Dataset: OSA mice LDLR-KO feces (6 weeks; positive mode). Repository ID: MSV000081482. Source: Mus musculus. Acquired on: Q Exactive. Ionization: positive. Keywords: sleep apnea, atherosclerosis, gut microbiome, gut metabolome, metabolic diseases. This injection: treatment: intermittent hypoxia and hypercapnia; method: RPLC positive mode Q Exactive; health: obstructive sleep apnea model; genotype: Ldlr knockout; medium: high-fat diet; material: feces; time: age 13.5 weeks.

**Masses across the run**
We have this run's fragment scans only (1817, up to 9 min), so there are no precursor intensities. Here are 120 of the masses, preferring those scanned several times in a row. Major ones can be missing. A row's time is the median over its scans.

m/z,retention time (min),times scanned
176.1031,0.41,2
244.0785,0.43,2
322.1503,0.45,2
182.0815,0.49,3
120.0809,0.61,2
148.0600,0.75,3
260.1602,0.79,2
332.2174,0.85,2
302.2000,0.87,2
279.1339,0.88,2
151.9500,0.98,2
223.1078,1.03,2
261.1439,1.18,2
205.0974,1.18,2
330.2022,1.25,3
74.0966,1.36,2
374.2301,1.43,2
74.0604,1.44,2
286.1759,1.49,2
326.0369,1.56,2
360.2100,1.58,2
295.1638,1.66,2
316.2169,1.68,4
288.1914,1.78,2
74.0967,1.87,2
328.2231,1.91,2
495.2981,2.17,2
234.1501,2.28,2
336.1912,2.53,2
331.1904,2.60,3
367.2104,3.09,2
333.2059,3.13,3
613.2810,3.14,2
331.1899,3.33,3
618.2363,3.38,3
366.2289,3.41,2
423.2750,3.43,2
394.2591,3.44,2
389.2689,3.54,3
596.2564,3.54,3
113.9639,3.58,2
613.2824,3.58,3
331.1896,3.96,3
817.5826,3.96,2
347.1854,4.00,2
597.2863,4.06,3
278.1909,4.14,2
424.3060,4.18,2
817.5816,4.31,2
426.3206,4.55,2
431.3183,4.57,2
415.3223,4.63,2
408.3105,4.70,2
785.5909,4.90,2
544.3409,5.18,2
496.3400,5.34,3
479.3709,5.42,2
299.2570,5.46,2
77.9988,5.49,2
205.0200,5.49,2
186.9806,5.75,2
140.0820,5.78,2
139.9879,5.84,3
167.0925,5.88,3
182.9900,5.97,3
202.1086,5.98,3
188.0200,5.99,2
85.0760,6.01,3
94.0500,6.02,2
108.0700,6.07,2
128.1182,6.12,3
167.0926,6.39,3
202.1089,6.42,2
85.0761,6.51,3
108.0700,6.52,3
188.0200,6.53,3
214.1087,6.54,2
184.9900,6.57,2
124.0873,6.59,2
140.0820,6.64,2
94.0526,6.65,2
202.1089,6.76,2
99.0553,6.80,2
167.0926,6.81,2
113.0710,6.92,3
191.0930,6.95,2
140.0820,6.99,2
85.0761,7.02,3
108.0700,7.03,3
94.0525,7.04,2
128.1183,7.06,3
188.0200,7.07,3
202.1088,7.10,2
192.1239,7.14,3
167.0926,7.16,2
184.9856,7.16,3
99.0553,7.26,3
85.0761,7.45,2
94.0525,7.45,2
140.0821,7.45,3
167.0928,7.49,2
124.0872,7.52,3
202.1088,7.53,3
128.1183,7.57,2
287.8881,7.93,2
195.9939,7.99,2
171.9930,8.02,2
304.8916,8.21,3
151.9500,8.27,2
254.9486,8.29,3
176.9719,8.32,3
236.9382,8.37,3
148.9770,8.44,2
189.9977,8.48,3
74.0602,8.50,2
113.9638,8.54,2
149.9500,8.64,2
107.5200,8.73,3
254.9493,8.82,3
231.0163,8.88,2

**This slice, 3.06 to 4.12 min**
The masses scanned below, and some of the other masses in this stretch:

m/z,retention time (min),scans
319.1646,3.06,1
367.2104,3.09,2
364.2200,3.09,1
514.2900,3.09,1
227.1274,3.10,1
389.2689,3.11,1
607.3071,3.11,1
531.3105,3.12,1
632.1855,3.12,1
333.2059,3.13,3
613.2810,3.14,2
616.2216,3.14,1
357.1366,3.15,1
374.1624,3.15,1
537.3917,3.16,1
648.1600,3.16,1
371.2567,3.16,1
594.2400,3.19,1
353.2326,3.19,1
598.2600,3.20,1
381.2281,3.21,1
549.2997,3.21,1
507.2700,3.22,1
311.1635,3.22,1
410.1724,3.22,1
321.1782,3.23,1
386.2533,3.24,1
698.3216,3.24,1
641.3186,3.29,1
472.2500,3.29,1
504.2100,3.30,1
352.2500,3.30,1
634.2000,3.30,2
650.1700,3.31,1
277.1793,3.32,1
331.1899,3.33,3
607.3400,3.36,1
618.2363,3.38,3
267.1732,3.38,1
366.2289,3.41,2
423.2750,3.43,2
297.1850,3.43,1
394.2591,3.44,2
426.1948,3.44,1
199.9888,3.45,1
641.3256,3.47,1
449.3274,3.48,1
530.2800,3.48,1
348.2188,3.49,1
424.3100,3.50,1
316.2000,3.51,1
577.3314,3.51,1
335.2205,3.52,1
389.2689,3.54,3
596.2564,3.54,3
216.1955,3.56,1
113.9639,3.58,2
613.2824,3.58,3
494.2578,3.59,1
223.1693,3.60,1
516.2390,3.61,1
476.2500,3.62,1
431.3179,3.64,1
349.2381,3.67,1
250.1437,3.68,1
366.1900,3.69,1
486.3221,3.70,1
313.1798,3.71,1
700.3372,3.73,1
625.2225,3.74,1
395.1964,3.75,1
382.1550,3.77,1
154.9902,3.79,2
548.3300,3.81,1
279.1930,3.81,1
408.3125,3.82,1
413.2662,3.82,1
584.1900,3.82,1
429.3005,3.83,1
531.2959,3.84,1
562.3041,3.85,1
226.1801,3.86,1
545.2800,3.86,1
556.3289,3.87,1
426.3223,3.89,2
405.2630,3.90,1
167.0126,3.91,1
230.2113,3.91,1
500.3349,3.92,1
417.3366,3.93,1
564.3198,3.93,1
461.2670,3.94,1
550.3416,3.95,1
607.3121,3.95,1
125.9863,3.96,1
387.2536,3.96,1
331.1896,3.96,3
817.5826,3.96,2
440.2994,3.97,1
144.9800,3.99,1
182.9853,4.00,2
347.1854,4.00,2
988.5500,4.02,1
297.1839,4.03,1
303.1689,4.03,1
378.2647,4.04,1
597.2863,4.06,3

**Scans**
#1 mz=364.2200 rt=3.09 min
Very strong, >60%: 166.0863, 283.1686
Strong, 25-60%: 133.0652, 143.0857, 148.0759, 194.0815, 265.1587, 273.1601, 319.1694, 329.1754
Reads as calcium adduct ion (CaC16H38NO3S+).

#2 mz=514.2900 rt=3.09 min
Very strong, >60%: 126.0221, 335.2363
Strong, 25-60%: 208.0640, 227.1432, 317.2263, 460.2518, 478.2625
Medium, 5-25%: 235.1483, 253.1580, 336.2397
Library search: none. No confident formula.

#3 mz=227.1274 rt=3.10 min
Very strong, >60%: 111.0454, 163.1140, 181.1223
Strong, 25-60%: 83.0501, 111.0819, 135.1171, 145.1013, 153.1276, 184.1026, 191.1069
Likely formula C12H18O4 ([M+H]+, ion C12H19O4+).

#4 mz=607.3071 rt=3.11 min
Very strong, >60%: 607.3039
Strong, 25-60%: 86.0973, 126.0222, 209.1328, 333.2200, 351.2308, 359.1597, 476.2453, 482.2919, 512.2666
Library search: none. No confident formula. By mass alone: 86.0973 C5H12N+.

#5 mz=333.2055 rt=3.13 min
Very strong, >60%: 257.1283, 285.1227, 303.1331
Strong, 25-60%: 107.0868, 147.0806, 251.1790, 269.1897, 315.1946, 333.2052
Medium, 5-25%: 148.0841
Likely formula C20H28O4 ([M+H]+, ion C20H29O4+).

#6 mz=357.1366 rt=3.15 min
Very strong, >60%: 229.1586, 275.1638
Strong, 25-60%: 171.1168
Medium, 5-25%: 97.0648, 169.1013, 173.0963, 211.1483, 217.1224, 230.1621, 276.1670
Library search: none. No confident formula. By mass alone: 171.1168 C13H15+, 169.1013 C13H13+.

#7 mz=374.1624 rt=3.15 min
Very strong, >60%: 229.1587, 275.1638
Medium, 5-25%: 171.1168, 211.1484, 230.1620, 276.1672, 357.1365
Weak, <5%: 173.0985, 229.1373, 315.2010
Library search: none. No confident formula. Losses from the precursor: NH3 to 357.1365. By mass alone: 171.1168 C13H15+.

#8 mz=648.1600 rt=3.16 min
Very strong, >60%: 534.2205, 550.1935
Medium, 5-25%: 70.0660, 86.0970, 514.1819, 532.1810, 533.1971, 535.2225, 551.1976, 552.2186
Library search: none. No confident formula. By mass alone: 86.0970 C5H12N+, 70.0660 C4H8N+.

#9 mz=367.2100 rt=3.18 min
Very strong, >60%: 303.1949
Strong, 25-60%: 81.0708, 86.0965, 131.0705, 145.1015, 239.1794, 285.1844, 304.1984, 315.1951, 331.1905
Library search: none. No confident formula. Losses from the precursor: 2 H2O to 331.1905, CH2O2 + H2O to 303.1949. By mass alone: 145.1015 C11H13+, 86.0965 C5H12N+, 81.0708 C6H9+.

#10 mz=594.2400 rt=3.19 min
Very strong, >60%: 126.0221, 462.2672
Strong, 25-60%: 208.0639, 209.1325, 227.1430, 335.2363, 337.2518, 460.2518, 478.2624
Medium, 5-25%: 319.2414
Tentative composition C26H44NO10S2+. Class: Steroids and steroid derivatives.
Fragment ions:
478.2624 C22H40NO10+ (loss of C4H4S2)
462.2672 C22H40NO9+ (loss of C4H4OS2)
460.2518 C22H38NO9+ (loss of C4H6OS2)
337.2518 C24H33O+
335.2363 C24H31O+
319.2414 C24H31+
227.1430 C16H19O+
209.1325 C16H17+
208.0639 C7H14NO4S+
126.0221 C2H8NO3S+

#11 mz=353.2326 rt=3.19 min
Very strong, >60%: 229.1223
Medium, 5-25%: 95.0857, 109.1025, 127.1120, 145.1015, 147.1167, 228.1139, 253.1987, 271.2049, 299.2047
Ion formula C20H33O5+; adduct and structure open. A better scan would help confirm this. Much of the strong signal is not assigned to this ion.

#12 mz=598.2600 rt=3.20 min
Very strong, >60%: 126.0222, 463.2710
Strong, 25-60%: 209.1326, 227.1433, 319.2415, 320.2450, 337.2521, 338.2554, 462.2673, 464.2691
Likely formula C26H45NO10S2 ([M+H]+, ion C26H46NO10S2+). What was isolated is the M+2 isotope of that ion.

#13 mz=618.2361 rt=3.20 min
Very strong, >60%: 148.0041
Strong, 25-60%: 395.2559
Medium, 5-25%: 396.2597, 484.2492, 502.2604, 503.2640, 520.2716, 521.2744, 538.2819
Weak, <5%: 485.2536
Tentatively 3-Sulfocholyltaurine, CC(CCC(=O)NCCS(=O)(=O)O)C1CCC2C3C(O)CC4CC(OS(=O)(=O)O)CCC4(C)C3CC(O)C12C or a related isomer (C26H45NO10S2, [M+Na]+). Class: Steroids and steroid derivatives.
Fragment ions:
538.2819 C26H45NNaO7S+ (loss of SO3)
520.2716 C26H43NNaO6S+ (loss of H2O4S)
148.0041 C2H7NNaO3S+
Structure candidates for C26H45NO10S2 [M+Na]+, most likely first:
0.14 3-Sulfocholyltaurine, CC(CCC(=O)NCCS(=O)(=O)O)C1CCC2C3C(O)CC4CC(OS(=O)(=O)O)CCC4(C)C3CC(O)C12C
0.09 CC(CCC(=O)NCCS(=O)(=O)O)C1CCC2C3C(OS(=O)(=O)O)CC4CC(O)CCC4(C)C3CC(O)C12C
0.07 CC(CCC(=O)NCCS(=O)(=O)O)C1CCC2C3C(OS(=O)(=O)O)C(O)C4CC(O)CCC4(C)C3CCC12C
0.70 something else

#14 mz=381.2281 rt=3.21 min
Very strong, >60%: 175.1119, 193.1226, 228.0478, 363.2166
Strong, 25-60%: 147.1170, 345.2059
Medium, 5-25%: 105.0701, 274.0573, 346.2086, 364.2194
Likely formula C21H32O6 ([M+H]+, ion C21H33O6+).
Fragment ions:
363.2166 C21H31O5+ (loss of H2O)
345.2059 C21H29O4+ (loss of 2 H2O)
193.1226 C12H17O2+ (loss of C9H16O4)
175.1119 C12H15O+
147.1170 C11H15+
105.0701 C8H9+

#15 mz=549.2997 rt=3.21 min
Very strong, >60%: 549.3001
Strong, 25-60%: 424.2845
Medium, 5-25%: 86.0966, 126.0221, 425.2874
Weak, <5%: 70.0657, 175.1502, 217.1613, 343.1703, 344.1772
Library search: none. No confident formula. By mass alone: 86.0966 C5H12N+, 70.0657 C4H8N+.

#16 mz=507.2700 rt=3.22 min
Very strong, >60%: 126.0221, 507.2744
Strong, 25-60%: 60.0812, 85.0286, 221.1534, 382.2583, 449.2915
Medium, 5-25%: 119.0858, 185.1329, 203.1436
Likely formula C23H42N2O8S ([M+H]+, ion C23H43N2O8S+).
Fragment ions:
507.2744 precursor
382.2583 C21H36NO5+ (loss of C2H7NO3S)
221.1534 C14H21O2+
203.1436 C14H19O+
185.1329 C14H17+
126.0221 C2H8NO3S+
119.0858 C9H11+
85.0286 C4H5O2+
60.0812 C3H10N+
Structure candidates for C23H42N2O8S [M+H]+, most likely first:
0.11 C[N+](C)(C)CC(CC(=O)[O-])OC(=O)CCCCCCCC=CCCCC(=O)NCCS(=O)(=O)O (in silico)
0.89 something else

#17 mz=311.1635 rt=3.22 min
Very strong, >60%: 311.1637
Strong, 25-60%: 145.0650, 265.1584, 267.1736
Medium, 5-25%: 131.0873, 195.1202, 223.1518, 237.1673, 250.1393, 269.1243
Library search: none. Tentative formulas, best first: C20H23O3+, score 0.62. Under C20H23O3+: fragments: 267.1736 C19H23O+, 265.1584 C19H21O+, 145.0650 C10H9O+. Losses from the precursor: CO2 to 267.1736, CH2O2 to 265.1584.

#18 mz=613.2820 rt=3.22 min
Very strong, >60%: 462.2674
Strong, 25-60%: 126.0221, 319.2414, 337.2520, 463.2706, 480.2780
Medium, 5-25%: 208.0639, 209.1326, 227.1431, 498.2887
Tentatively 3-Sulfocholyltaurine, CC(CCC(=O)NCCS(=O)(=O)O)C1CCC2C3C(O)CC4CC(OS(=O)(=O)O)CCC4(C)C3CC(O)C12C or a related isomer (C26H45NO10S2, [M+NH4]+).
Fragment ions:
480.2780 C22H42NO10+ (loss of C4H7NS2)
462.2674 C22H40NO9+ (loss of C4H9NOS2)
227.1431 C16H19O+
208.0639 C7H14NO4S+
126.0221 C2H8NO3S+
Structure candidates for C26H45NO10S2 [M+NH4]+, most likely first:
0.28 3-Sulfocholyltaurine, CC(CCC(=O)NCCS(=O)(=O)O)C1CCC2C3C(O)CC4CC(OS(=O)(=O)O)CCC4(C)C3CC(O)C12C
0.14 CC(CCC(=O)NCCS(=O)(=O)O)C1CCC2C3C(OS(=O)(=O)O)CC4CC(O)CCC4(C)C3CC(O)C12C
0.03 CC(CCC(=O)NCCS(=O)(=O)O)C1CCC2C3C(O)CC4CC(O)CCC4(C)C3CC(OS(=O)(=O)O)C12C (in silico)
0.55 something else

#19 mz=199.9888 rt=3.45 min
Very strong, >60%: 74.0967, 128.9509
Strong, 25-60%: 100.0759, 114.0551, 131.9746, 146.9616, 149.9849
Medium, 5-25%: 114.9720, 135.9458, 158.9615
Reads as inorganic or metal-containing ion.

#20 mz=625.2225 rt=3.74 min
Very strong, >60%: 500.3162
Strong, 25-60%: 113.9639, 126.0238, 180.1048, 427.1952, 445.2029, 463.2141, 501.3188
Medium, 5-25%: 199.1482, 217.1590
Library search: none. No confident formula.

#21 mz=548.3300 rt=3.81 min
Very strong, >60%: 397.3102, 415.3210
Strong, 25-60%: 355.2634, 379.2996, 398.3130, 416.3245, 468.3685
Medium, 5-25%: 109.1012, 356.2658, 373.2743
Tentative composition C27H50NO8S+.

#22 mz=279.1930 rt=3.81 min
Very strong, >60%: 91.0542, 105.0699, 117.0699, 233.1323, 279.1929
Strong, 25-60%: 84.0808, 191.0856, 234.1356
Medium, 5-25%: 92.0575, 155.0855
Tentative composition C20H24N+. What was isolated is the M+1 isotope of that ion.

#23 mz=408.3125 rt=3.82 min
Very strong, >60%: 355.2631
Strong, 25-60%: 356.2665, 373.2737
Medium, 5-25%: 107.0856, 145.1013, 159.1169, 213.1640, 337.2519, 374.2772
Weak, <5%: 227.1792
Tentatively 7alpha-hydroxy-3-oxo-5beta-cholan-24-oate, CC(CCC(=O)O)C1CCC2C3C(O)CC4CC(=O)CCC4(C)C3CCC12C or a related isomer (C24H38O4, [M+NH4]+).
Fragment ions:
373.2737 C24H37O3+ (loss of H2O + NH3)
355.2631 C24H35O2+ (loss of 2 H2O + NH3)
337.2519 C24H33O+
213.1640 C16H21+
159.1169 C12H15+
145.1013 C11H13+
107.0856 C8H11+

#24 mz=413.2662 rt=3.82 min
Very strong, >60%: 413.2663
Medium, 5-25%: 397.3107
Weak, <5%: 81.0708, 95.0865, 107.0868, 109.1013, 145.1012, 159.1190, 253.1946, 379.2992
Appears at about the same time as scan 23, and together they fit one molecule, C24H38O4, as [M+NH4]+ there and [M+Na]+ here. So this ion is probably C24H38NaO4+.

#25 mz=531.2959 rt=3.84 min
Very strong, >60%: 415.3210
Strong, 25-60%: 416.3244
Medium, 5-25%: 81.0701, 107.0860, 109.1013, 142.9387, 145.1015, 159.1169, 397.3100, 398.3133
Tentative composition C27H47O8S+. A better scan would help confirm this.

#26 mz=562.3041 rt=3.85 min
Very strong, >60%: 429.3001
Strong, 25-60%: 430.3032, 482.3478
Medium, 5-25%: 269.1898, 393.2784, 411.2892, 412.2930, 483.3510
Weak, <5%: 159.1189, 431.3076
Tentative composition C27H48NO9S+.

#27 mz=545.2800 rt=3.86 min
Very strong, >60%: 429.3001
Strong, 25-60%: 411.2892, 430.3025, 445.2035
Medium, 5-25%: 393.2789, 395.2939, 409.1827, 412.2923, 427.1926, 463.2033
Tentative composition C27H45O9S+. Another ion of the same compound would help confirm this.

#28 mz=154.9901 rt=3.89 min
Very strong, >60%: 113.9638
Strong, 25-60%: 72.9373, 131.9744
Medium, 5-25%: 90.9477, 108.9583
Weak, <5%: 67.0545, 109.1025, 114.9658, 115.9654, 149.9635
Reads as inorganic or metal-containing ion.

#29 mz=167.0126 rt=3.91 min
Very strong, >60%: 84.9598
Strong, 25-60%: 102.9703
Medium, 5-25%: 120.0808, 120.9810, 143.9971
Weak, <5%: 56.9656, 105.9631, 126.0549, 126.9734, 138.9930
Reads as calcium adduct ion (CaC5H7N2O2+).

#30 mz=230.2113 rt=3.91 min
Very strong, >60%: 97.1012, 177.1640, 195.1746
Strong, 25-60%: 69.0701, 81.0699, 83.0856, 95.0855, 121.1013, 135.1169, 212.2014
Likely formula C13H27NO2 ([M+H]+, ion C13H28NO2+).
Fragment ions:
212.2014 C13H26NO+ (loss of H2O)
195.1746 C13H23O+ (loss of H2O + NH3)
177.1640 C13H21+ (loss of 2 H2O + NH3)
135.1169 C10H15+
121.1013 C9H13+
97.1012 C7H13+ (loss of C6H15NO2)
95.0855 C7H11+
83.0856 C6H11+ (loss of C7H17NO2)
81.0699 C6H9+
69.0701 C5H9+ (loss of C8H19NO2)
Structure candidates for C13H27NO2 [M+H]+, most likely first:
0.07 NC(=O)CCCCCCCCCCCCO (in silico)
0.05 13-amino-tridecanoic acid, NCCCCCCCCCCCCC(=O)O
0.05 12-aminotridecanoic acid, CC(N)CCCCCCCCCCC(=O)O
0.83 something else

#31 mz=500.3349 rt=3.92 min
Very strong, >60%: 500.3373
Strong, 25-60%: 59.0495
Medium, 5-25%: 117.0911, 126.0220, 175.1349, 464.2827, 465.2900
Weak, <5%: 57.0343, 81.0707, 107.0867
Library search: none. No confident formula. By mass alone: 81.0707 C6H9+, 59.0495 C3H7O+, 57.0343 C3H5O+.

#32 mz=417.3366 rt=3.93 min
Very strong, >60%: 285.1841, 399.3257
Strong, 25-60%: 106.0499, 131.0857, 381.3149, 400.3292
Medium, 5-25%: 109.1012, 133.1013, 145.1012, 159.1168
Likely formula C27H48O5 ([M+H-2H2O]+, ion C27H45O3+).
Fragment ions:
399.3257 C27H43O2+ (loss of H2O)
381.3149 C27H41O+ (loss of 2 H2O)
159.1168 C12H15+
145.1012 C11H13+
133.1013 C10H13+
131.0857 C10H11+
109.1012 C8H13+
Structure candidates for C27H48O5 [M+H-2H2O]+, most likely first:
0.06 CC(CO)CC(O)CC(C)C1CCC2C3C(O)CC4CC(O)CCC4(C)C3CC(O)C12C
0.05 Latimerol, CC(CCCC(CO)CO)C1CCC2C3C(O)CC4CC(O)CCC4(C)C3CC(O)C12C
0.04 5beta-Bufol, CC(CCCC(C)(O)CO)C1CCC2C3C(O)CC4CC(O)CCC4(C)C3CC(O)C12C
0.85 something else

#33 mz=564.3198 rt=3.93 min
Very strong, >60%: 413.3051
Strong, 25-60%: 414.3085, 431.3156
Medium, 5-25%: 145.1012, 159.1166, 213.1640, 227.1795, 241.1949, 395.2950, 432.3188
Likely formula C27H46O9S ([M+NH4]+, ion C27H50NO9S+).

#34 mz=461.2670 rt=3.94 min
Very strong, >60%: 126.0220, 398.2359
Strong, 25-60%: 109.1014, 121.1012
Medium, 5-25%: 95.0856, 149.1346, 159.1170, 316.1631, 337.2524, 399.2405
Tentative composition C22H41N2O6S+. Another ion of the same compound would help confirm this.
Fragment ions:
398.2359 C21H36NO4S+ (loss of CH5NO2)
337.2524 C16H37N2O3S+ (loss of C6H4O3)
316.1631 C14H24N2O6+•
159.1170 C12H15+
126.0220 C2H8NO3S+
121.1012 C9H13+
109.1014 C8H13+
95.0856 C7H11+

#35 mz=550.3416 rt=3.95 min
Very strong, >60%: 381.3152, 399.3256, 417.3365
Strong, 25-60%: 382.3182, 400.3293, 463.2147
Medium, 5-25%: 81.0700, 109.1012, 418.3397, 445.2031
Tentative composition C27H52NO8S+. A better scan would help confirm this.

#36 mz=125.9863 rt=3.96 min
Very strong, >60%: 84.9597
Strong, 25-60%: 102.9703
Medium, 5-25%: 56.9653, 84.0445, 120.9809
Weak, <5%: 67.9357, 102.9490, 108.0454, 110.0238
Reads as calcium adduct ion (CaC3H4NO2+).

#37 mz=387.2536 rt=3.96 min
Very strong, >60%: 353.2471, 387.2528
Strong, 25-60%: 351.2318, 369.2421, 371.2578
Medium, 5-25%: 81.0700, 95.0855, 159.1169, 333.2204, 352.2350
Ion formula C24H35O4+; adduct and structure open.

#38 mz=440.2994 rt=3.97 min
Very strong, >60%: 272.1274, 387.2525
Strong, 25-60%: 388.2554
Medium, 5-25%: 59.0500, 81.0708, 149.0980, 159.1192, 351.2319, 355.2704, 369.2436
Tentative composition C24H42NO6+. A better scan would help confirm this.

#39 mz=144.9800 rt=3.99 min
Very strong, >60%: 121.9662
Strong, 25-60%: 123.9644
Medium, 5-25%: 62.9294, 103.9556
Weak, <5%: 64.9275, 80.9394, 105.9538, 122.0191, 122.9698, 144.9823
Reads as inorganic or metal-containing ion.

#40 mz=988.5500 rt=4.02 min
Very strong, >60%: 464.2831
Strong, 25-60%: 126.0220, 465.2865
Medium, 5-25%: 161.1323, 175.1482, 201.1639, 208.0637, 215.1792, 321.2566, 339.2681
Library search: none. No confident formula. By mass alone: 161.1323 C12H17+.

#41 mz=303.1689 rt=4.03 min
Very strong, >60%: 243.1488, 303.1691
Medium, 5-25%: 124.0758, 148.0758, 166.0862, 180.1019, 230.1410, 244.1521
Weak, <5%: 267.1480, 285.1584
Tentatively CCC1=C(C)C(=O)NC1=Cc1[nH]c(C)c(CCC(=O)O)c1C or a related isomer (C17H22N2O3, [M+H]+).
Fragment ions:
303.1691 precursor
285.1584 C17H21N2O2+ (loss of H2O)
243.1488 C15H19N2O+ (loss of C2H4O2)
180.1019 C10H14NO2+ (loss of C7H9NO)
166.0862 C9H12NO2+ (loss of C8H11NO)
148.0758 C9H10NO+ (loss of C8H13NO2)
124.0758 C7H10NO+ (loss of C10H13NO2)
Structure candidates for C17H22N2O3 [M+H]+, most likely first:
0.29 CCC1=C(C)C(=O)NC1=Cc1[nH]c(C)c(CCC(=O)O)c1C
0.05 CCC1=C(CC)C(=Cc2[nH]cc(CCC(=O)O)c2C)NC1=O
0.04 CCC1=C(C)C(=O)NC1=Cc1cc(C)c(CCCC(=O)O)[nH]1
0.62 something else

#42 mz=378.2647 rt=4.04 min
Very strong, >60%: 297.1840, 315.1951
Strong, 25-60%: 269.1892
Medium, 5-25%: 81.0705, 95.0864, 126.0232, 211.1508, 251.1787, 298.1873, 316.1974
Likely formula C22H32O4 ([M+NH4]+, ion C22H36NO4+).
Fragment ions:
315.1951 C20H27O3+
297.1840 C20H25O2+
269.1892 C19H25O+
251.1787 C19H23+
95.0864 C7H11+
81.0705 C6H9+

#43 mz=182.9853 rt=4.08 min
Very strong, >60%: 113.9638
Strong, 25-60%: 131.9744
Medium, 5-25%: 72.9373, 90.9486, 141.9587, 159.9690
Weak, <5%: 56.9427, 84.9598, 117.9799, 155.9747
Reads as inorganic or metal-containing ion.

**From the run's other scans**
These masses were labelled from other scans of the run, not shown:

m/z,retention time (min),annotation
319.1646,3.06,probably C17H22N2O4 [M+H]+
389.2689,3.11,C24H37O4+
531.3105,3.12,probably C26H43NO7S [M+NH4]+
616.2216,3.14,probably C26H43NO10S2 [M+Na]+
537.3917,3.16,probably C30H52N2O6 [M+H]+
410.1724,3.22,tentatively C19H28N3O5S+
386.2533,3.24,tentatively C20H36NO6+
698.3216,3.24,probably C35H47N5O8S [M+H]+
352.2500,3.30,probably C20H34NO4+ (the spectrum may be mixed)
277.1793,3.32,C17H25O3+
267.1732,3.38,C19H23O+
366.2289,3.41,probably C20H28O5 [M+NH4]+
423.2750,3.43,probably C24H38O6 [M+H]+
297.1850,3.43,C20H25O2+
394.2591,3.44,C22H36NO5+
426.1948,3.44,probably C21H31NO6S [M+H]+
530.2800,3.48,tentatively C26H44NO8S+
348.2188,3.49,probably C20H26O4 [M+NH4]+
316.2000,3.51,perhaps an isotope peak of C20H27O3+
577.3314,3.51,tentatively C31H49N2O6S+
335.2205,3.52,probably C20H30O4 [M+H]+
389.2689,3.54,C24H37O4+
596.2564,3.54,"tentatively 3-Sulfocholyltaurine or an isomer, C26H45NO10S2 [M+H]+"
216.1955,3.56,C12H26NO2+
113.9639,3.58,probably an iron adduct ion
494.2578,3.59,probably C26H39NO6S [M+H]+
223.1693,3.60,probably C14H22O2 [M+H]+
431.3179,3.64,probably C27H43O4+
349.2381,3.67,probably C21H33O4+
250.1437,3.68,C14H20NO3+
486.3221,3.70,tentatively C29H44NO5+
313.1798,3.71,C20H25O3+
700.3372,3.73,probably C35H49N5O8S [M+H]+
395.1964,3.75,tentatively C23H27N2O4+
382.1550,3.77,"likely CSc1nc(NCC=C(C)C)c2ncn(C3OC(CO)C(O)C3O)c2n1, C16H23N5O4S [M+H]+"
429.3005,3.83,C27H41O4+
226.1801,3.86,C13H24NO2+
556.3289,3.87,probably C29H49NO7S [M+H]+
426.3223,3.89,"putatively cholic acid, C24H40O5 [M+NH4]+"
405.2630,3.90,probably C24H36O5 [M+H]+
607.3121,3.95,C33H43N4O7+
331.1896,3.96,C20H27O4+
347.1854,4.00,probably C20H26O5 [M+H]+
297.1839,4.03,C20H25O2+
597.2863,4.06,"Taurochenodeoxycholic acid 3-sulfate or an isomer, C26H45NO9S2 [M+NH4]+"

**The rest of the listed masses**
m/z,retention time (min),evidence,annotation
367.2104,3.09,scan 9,no label
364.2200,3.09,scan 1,probably a calcium adduct ion
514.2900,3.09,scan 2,no label
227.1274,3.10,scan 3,probably C12H18O4 [M+H]+
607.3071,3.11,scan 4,no label
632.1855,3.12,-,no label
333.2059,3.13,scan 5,probably C20H28O4 [M+H]+
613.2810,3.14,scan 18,"tentatively 3-Sulfocholyltaurine or an isomer, C26H45NO10S2 [M+NH4]+"
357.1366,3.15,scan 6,no label
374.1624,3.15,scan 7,no label
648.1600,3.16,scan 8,no label
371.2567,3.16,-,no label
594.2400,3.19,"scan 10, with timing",probably [M+H]+ of the molecule that gives 616.2216 (C26H43NO10S2)
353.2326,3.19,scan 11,probably C20H33O5+ (the spectrum may be mixed)
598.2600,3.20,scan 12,perhaps an isotope peak of C26H46NO10S2+
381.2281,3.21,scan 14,probably C21H32O6 [M+H]+
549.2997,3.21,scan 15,no label
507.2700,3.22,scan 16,probably C23H42N2O8S [M+H]+
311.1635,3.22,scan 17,no label
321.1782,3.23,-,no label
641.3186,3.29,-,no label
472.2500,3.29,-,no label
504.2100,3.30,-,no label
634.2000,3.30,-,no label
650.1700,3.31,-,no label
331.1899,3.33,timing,probably [M+H-H2O]+ of the molecule that gives 366.2289 (C20H28O5)
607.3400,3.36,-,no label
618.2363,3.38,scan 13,"tentatively 3-Sulfocholyltaurine or an isomer, C26H45NO10S2 [M+Na]+"
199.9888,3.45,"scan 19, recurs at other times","probably an inorganic or metal-containing ion (perhaps background, or a peak's tail)"
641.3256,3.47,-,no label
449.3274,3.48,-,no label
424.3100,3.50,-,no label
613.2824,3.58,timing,probably [M+NH4]+ of the molecule that gives 596.2564 (tentatively 3-Sulfocholyltaurine or an isomer)
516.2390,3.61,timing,probably [M+Na]+ of the molecule that gives 494.2578 (C26H39NO6S)
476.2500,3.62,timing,probably [M+H-H2O]+ of the molecule that gives 494.2578 (C26H39NO6S)
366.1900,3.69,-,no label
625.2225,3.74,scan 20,no label
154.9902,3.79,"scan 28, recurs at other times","probably an inorganic or metal-containing ion (perhaps background, or a peak's tail)"
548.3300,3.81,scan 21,tentatively C27H50NO8S+
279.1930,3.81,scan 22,perhaps an isotope peak of C20H24N+
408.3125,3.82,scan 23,"tentatively 7alpha-hydroxy-3-oxo-5beta-cholan-24-oate or an isomer, C24H38O4 [M+NH4]+"
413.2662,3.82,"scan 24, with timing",probably [M+Na]+ of the molecule that gives 408.3125 (tentatively 7alpha-hydroxy-3-oxo-5beta-cholan-24-oate or an isomer)
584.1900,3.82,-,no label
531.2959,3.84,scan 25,tentatively C27H47O8S+
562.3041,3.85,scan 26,tentatively C27H48NO9S+
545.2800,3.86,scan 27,tentatively C27H45O9S+
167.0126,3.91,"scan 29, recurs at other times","probably a calcium adduct ion (perhaps background, or a peak's tail)"
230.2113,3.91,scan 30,probably C13H27NO2 [M+H]+
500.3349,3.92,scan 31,no label
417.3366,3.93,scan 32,probably C27H48O5 [M+H-2H2O]+
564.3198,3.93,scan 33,probably C27H46O9S [M+NH4]+
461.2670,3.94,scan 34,tentatively C22H41N2O6S+
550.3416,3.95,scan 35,tentatively C27H52NO8S+
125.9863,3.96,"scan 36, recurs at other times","probably a calcium adduct ion (perhaps background, or a peak's tail)"
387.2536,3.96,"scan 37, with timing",probably [M+H-H2O]+ of the molecule that gives 405.2630 (C24H36O5)
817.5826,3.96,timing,probably [2M+H]+ of the molecule that gives 426.3223 (putatively cholic acid)
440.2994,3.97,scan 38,tentatively C24H42NO6+
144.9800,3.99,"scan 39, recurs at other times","probably an inorganic or metal-containing ion (perhaps background, or a peak's tail)"
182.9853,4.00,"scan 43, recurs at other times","probably an inorganic or metal-containing ion (perhaps background, or a peak's tail)"
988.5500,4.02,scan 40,no label
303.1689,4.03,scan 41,"tentatively CCC1=C(C)C(=O)NC1=Cc1[nH]c(C)c(CCC(=O)O)c1C or an isomer, C17H22N2O3 [M+H]+"
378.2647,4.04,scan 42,probably C22H32O4 [M+NH4]+

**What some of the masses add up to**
- At 3.14 min, 2 masses probably come from one molecule, C26H43NO10S2: 616.2216 [M+Na]+ and 594.2400 [M+H]+.
- At 3.41 min, 2 masses probably come from one molecule, C20H28O5: 366.2289 [M+NH4]+ and 331.1899 [M+H-H2O]+.
- At 3.54 min, 2 masses probably come from one molecule, tentatively 3-Sulfocholyltaurine or an isomer (C26H45NO10S2): 596.2564 [M+H]+ and 613.2824 [M+NH4]+.
- At 3.59 min, 3 masses probably come from one molecule, C26H39NO6S: 494.2578 [M+H]+, 516.2390 [M+Na]+ and 476.2500 [M+H-H2O]+.
- At 3.82 min, 2 masses probably come from one molecule, tentatively 7alpha-hydroxy-3-oxo-5beta-cholan-24-oate or an isomer (C24H38O4): 408.3125 [M+NH4]+ and 413.2662 [M+Na]+.
- At 3.89 min, 2 masses probably come from one molecule, putatively cholic acid (C24H40O5): 426.3223 [M+NH4]+ and 817.5826 [2M+H]+.
- At 3.90 min, 2 masses probably come from one molecule, C24H36O5: 405.2630 [M+H]+ and 387.2536 [M+H-H2O]+.